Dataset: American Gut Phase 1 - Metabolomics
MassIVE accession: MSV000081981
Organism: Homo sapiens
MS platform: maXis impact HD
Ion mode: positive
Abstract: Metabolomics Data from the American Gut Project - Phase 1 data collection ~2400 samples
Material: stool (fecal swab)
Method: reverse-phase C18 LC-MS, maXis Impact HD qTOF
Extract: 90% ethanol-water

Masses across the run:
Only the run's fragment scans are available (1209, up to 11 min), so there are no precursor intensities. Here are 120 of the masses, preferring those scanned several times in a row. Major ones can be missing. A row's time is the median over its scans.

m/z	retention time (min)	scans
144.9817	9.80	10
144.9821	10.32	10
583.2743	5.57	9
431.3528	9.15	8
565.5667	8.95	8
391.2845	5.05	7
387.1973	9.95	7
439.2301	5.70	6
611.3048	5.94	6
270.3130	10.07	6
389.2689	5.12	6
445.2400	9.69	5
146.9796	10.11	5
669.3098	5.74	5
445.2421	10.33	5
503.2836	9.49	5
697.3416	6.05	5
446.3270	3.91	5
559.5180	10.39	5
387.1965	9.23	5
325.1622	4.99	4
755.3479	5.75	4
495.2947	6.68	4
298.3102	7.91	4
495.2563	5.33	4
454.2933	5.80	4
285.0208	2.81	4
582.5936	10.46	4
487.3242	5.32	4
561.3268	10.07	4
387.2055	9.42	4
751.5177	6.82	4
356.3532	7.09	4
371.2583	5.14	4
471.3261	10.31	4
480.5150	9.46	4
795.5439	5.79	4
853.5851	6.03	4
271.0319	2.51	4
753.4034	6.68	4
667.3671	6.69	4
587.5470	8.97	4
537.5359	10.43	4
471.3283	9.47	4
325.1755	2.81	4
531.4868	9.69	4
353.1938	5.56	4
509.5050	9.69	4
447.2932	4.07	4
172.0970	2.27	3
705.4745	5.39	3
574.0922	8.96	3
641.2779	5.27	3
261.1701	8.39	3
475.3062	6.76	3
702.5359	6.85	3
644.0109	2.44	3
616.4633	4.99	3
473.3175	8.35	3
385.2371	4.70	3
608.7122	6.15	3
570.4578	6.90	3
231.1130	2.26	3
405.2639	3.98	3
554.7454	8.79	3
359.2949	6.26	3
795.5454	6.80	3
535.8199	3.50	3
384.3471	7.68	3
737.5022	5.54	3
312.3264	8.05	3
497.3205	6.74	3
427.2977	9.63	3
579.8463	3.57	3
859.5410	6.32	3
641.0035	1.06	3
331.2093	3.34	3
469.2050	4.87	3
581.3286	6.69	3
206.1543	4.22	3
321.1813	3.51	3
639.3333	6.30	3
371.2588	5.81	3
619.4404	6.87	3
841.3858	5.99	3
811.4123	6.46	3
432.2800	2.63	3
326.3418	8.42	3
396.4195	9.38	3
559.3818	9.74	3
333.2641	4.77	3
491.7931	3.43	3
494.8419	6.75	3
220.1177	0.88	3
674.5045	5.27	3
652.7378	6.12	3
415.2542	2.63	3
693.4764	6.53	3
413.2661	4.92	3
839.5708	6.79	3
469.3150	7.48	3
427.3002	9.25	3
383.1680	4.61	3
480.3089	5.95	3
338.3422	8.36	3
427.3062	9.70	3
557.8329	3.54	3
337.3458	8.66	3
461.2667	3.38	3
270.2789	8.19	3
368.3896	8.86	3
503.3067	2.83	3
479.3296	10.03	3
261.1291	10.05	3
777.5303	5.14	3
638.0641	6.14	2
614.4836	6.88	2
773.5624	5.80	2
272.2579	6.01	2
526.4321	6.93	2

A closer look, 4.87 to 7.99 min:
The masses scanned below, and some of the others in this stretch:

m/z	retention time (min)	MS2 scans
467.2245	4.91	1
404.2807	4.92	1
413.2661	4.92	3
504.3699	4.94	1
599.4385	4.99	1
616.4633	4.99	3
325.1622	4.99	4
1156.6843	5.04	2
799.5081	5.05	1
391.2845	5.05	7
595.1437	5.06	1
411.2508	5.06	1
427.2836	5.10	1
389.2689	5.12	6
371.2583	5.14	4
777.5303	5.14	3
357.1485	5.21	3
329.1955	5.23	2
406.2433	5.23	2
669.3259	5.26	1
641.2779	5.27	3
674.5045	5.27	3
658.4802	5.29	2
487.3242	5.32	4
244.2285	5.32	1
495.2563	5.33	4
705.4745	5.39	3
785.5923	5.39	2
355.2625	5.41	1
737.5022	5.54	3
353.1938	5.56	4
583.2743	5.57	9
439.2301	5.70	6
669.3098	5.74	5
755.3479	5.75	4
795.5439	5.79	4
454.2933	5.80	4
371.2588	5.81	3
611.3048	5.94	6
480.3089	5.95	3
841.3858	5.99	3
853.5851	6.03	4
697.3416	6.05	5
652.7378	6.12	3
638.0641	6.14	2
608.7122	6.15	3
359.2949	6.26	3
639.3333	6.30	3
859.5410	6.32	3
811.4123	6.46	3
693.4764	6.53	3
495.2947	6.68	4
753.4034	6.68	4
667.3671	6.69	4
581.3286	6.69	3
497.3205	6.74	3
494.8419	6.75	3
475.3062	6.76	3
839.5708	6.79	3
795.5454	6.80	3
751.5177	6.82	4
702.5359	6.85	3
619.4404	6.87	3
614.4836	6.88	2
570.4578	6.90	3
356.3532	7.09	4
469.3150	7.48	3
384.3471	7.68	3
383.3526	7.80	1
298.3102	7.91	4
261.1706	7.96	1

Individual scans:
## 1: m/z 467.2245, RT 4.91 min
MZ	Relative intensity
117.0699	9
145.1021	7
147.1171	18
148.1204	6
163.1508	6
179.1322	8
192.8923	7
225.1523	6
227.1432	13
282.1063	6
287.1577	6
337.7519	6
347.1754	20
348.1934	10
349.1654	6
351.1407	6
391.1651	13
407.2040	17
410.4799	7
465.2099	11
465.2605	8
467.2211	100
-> Best ion formula, uncertain: C22H36NaO9+. A better scan would help confirm this.

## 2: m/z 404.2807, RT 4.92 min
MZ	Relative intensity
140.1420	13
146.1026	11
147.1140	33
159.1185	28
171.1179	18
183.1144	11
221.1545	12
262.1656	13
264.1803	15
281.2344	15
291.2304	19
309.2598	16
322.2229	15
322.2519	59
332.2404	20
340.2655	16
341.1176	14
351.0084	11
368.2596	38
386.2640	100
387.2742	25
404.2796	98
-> Best ion formula, uncertain: C24H38NO4+.

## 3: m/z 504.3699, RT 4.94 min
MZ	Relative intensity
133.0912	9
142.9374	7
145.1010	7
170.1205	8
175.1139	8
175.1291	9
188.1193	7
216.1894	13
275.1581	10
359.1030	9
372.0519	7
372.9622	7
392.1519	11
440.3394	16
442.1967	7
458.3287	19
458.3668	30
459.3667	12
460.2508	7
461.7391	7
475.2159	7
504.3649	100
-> Best ion formula, uncertain: C30H50NO5+. A better scan would help confirm this.

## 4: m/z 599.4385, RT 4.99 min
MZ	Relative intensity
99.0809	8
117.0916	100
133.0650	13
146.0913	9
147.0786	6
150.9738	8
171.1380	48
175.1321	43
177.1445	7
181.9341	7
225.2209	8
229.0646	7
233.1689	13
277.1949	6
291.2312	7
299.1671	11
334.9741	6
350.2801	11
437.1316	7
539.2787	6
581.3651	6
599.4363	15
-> [M+H]+ of C30H62O11; best candidate, uncertain: PPG (10), CC(O)COC(C)COC(C)COC(C)COC(C)COC(C)COC(C)COC(C)COC(C)COC(C)CO. Confidence 0.52. Class: Organooxygen compounds.
Possible structures for C30H62O11 [M+H]+ (probability): PPG (10), CC(O)COC(C)COC(C)COC(C)COC(C)COC(C)COC(C)COC(C)COC(C)COC(C)CO: 0.52; CC(O)COC(C)COC(C)COC(C)COC(C)COCC(C)OCC(C)OCC(C)OCC(C)OCC(C)O: 0.18; other: 0.30
Peaks: 99.0809 C6H11O+; 117.0916 C6H13O2+; 133.0650 C9H9O+; 171.1380 C10H19O2+; 175.1321 C9H19O3+; 225.2209 C15H29O+; 277.1949 C21H25+; 291.2312 C19H31O2+; 599.4363 C30H63O11+ precursor

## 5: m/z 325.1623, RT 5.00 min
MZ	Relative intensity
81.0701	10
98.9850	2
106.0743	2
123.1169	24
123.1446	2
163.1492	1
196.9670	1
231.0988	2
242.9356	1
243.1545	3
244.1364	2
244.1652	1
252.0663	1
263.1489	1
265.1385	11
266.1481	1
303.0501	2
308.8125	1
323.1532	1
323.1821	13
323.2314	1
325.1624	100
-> Best ion formula, uncertain: C15H26NaO6+. A better scan would help confirm this. Confidence 0.82.
Peaks: 81.0701 C6H9+; 123.1169 C9H15+; 263.1489 C12H23O6+ loss of C3H3Na; 325.1624 C15H26NaO6+ precursor

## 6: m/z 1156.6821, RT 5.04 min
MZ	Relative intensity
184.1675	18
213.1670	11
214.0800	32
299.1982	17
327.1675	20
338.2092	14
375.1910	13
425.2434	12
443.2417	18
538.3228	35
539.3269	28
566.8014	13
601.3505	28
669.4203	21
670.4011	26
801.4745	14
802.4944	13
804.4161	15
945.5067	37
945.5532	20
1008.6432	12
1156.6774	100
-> No confident formula. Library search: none.

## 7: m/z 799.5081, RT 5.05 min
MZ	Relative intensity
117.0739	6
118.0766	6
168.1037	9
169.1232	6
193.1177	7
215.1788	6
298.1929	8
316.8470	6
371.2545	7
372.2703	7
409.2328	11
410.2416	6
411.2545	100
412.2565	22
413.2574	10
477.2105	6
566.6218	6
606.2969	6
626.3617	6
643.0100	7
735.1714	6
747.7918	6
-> Ion formula C48H72NaO8+; adduct and structure open. A better scan would help confirm this. Confidence 0.91.
Peaks: 215.1788 C16H23+; 371.2545 C22H36NaO3+; 409.2328 C24H34NaO4+; 411.2545 C26H35O4+

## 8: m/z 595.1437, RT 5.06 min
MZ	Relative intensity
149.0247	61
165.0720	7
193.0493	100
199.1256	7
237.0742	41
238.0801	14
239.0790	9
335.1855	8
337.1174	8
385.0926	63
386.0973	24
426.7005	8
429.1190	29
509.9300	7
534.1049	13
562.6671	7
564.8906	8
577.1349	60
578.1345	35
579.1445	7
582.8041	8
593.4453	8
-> C30H27O13+; most likely C30H26O13 as [M+H]+. No structure assigned. A better scan would help confirm this. Confidence 0.73.
Possible structures for C30H26O13 [M+H]+ (probability): O=C(O)c1ccc(C(=O)OCCOC(=O)c2ccc(C(=O)OCCOC(=O)c3ccc(C(=O)OCCO)cc3)cc2)cc1: 0.39; O=C(O)c1ccc(C(=O)OCCOCCOCCOC(=O)c2ccc(C(=O)OC(=O)c3cccc(C(=O)O)c3)cc2)cc1: 0.03; other: 0.58
Peaks: 193.0493 C10H9O4+; 237.0742 C12H13O5+; 385.0926 C20H17O8+; 429.1190 C22H21O9+; 577.1349 C30H25O12+ loss of H2O

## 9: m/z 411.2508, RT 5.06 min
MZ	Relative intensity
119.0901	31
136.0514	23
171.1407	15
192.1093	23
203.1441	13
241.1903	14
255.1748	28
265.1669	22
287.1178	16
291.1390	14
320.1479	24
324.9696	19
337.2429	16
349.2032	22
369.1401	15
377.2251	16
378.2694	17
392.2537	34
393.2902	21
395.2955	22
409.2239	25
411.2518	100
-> Best ion formula, uncertain: C24H36NaO4+. A better scan would help confirm this.

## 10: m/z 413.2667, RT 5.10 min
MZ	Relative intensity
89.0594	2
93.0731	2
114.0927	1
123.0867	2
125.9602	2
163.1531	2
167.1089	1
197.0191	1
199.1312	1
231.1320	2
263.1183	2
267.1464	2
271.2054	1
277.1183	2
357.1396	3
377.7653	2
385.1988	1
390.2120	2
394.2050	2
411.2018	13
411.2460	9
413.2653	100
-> Best ion formula, uncertain: C24H38NaO4+. A better scan would help confirm this.

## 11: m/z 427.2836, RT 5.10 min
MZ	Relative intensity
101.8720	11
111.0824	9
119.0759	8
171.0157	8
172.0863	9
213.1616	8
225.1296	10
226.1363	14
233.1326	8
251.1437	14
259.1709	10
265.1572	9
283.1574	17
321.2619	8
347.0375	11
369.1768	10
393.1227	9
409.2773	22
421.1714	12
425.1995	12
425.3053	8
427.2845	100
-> Best ion formula, uncertain: C27H39O4+. A better scan would help confirm this.

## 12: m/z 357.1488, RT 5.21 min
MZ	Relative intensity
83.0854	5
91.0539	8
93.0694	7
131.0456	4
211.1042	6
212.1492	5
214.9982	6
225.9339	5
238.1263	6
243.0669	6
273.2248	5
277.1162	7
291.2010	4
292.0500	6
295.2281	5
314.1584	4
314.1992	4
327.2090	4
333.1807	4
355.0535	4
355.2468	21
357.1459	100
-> Low-mass fragments fit 93.0694 C7H9+, 91.0539 C7H7+, 83.0854 C6H11+. No confident formula. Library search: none.

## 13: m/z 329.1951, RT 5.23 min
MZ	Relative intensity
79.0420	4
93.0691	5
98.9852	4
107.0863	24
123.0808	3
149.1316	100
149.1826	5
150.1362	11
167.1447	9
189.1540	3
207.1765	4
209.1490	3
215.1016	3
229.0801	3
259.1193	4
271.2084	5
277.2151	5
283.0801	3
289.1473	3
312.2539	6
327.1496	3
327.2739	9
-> C17H29O6+; most likely C17H28O6 as [M+H]+. No structure assigned. A better scan would help confirm this. Confidence 0.88.
Peaks: 93.0691 C7H9+; 107.0863 C8H11+; 149.1316 C11H17+

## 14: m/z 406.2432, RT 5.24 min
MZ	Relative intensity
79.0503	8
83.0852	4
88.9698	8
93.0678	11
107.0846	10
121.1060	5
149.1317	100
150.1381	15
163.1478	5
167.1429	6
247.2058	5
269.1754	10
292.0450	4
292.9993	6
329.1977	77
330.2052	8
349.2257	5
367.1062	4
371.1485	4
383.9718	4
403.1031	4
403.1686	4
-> Best ion formula, uncertain: C19H36NO8+. A better scan would help confirm this. Confidence 0.86.
Possible structures for C19H32O8 [M+NH4]+ (probability): icariside B5, CC1=CC(=O)CC(C)(C)C1(O)CCC(C)OC1OC(CO)C(O)C(O)C1O: 0.06; Rehmaionoside C, CC(=O)C=CC1(O)C(C)(C)CCCC1(C)OC1OC(CO)C(O)C(O)C1O: 0.04; other: 0.90
Peaks: 107.0846 C8H11+; 149.1317 C11H17+; 163.1478 C12H19+; 167.1429 C11H19O+; 247.2058 C17H27O+; 269.1754 C15H25O4+

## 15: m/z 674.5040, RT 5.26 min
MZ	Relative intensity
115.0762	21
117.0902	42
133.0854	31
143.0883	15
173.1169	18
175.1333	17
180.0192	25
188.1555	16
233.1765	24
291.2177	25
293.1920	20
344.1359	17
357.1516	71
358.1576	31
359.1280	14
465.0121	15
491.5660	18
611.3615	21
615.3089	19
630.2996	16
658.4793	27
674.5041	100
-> Best ion formula, uncertain: C33H72NO12+. A better scan would help confirm this.

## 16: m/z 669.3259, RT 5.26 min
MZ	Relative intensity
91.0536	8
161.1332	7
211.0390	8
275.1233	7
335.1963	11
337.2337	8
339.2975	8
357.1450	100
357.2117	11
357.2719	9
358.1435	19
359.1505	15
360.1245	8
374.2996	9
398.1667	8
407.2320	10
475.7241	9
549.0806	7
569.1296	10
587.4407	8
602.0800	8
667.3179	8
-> Low-mass fragments fit 161.1332 C12H17+, 91.0536 C7H7+. No confident formula. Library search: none.

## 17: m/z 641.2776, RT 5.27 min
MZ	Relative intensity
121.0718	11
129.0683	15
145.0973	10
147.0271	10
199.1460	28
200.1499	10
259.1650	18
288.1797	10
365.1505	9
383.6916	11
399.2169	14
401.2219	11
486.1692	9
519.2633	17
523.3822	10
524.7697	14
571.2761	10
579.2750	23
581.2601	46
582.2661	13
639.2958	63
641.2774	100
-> Best ion formula, uncertain: C29H46NaO14+. A better scan would help confirm this.

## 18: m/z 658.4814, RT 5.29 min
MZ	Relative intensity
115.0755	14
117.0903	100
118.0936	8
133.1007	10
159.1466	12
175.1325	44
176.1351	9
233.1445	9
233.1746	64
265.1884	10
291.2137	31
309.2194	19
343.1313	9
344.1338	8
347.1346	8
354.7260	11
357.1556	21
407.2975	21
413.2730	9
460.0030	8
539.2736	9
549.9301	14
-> Low-mass fragments fit 133.1007 C10H13+, 115.0755 C6H11O2+. No confident formula. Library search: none.

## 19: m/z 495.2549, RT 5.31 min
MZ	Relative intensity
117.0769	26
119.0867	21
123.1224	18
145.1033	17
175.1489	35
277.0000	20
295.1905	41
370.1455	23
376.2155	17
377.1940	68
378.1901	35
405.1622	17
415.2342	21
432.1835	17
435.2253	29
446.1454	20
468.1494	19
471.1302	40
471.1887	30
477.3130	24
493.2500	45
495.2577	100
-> Best ion formula, uncertain: C24H40NaO9+. A better scan would help confirm this. Some main peaks are unassigned, so the spectrum may be mixed.

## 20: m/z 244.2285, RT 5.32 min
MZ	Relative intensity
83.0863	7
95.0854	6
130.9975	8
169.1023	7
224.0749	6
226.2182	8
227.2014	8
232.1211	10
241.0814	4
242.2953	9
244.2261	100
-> Ion formula C14H30NO2+; adduct and structure open. A better scan would help confirm this.

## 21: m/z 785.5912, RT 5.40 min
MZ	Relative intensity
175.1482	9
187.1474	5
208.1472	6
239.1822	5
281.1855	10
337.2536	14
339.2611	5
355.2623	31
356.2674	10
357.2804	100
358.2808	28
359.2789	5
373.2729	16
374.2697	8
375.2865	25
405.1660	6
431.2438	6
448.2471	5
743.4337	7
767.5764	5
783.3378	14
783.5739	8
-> Ion formula C48H81O8+; adduct and structure open.

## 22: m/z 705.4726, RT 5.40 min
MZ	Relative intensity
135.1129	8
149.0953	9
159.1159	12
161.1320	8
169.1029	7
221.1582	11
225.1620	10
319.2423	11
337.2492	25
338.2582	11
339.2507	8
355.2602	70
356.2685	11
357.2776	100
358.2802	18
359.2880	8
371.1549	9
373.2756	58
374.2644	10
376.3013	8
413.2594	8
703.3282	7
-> Low-mass fragments fit 161.1320 C12H17+, 159.1159 C12H15+. No confident formula. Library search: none.

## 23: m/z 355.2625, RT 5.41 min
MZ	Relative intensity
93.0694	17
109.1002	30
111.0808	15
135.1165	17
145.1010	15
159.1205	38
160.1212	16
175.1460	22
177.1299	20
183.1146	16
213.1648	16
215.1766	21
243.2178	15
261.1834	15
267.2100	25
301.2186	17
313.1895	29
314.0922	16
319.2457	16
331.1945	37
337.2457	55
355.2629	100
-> Best ion formula, uncertain: C24H35O2+. Possibly formed in the source. Some main peaks are unassigned, so the spectrum may be mixed.

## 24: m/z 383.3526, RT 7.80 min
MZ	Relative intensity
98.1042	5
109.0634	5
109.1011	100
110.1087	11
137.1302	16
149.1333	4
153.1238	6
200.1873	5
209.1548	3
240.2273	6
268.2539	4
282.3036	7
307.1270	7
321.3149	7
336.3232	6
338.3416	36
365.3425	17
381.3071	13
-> Best ion formula, uncertain: C24H47O3+. Confidence 0.82.
Peaks: 109.1011 C8H13+; 321.3149 C22H41O+ loss of C2H6O2; 365.3425 C24H45O2+ loss of H2O

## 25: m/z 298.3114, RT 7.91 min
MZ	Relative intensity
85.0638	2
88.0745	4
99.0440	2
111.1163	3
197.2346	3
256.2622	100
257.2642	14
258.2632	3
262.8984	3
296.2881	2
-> C19H40NO+; most likely C19H39NO as [M+H]+. No structure assigned. A better scan would help confirm this. Confidence 0.79.
Peaks: 256.2622 C16H34NO+ loss of C3H6

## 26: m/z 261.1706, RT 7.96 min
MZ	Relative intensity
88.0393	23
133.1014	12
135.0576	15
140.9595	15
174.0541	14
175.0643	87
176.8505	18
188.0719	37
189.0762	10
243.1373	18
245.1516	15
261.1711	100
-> No confident formula. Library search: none.

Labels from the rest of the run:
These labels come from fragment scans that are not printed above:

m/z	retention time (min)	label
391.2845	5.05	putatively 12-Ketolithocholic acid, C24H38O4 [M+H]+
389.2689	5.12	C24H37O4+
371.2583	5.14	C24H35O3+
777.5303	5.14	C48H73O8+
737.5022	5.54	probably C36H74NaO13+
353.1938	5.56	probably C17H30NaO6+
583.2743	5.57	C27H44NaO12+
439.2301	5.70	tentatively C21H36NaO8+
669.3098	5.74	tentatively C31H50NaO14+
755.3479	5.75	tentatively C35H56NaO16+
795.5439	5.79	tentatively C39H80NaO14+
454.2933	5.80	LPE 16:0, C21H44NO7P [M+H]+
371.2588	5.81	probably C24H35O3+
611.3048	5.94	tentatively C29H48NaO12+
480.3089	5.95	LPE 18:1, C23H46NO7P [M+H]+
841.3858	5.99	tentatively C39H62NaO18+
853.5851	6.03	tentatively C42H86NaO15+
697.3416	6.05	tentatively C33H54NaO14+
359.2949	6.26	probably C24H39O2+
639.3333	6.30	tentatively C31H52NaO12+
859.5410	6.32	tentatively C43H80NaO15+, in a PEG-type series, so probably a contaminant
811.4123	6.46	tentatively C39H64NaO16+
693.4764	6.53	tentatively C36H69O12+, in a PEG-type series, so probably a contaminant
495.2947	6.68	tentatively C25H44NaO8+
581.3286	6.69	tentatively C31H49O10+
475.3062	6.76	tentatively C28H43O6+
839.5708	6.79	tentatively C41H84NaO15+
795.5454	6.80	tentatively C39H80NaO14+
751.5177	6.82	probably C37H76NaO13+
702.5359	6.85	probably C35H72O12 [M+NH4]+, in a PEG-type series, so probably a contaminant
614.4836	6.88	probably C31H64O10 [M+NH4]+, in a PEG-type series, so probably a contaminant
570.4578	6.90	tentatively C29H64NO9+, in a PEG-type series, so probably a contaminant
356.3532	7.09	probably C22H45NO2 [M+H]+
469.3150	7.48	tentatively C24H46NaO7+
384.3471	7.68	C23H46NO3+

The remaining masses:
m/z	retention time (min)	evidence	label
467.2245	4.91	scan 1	tentatively C22H36NaO9+
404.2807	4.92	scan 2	tentatively C24H38NO4+
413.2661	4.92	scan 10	tentatively C24H38NaO4+
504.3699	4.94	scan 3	tentatively C30H50NO5+
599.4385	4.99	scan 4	tentatively PPG (10), C30H62O11 [M+H]+, usually a lab contaminant
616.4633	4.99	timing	probably [M+NH4]+ of the molecule that gives 599.4385 (tentatively PPG (10)), usually a lab contaminant
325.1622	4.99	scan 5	tentatively C15H26NaO6+
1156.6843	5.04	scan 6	not assigned
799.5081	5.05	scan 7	probably C48H72NaO8+
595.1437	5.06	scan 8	probably C30H26O13 [M+H]+
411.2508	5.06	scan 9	tentatively C24H36NaO4+
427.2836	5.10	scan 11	tentatively C27H39O4+
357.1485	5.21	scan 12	not assigned
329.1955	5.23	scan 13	probably C17H28O6 [M+H]+
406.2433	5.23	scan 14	tentatively C19H36NO8+
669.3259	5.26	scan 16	not assigned
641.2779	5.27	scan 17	tentatively C29H46NaO14+
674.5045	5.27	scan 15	tentatively C33H72NO12+
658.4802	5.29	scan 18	not assigned
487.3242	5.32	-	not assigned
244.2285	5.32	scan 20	probably C14H30NO2+
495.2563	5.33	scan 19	tentatively C24H40NaO9+ (the spectrum may be mixed)
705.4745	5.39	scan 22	not assigned
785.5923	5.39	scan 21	probably C48H81O8+
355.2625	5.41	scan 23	tentatively C24H35O2+ (the spectrum may be mixed)
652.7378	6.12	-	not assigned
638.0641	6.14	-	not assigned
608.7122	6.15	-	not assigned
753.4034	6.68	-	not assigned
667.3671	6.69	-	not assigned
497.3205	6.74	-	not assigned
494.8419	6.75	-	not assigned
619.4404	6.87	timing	probably [M+Na]+ of the molecule that gives 614.4836 (C31H64O10), in a PEG-type series, so probably a contaminant
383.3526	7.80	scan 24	tentatively C24H47O3+
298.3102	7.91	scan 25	probably C19H39NO [M+H]+
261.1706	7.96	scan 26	not assigned

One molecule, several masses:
- At 4.99 min, 2 masses probably come from one molecule, tentatively PPG (10) (C30H62O11), usually a lab contaminant: 599.4385 [M+H]+ and 616.4633 [M+NH4]+.
- At 6.88 min, 2 masses probably come from one molecule, C31H64O10, in a PEG-type series, so probably a contaminant: 614.4836 [M+NH4]+ and 619.4404 [M+Na]+.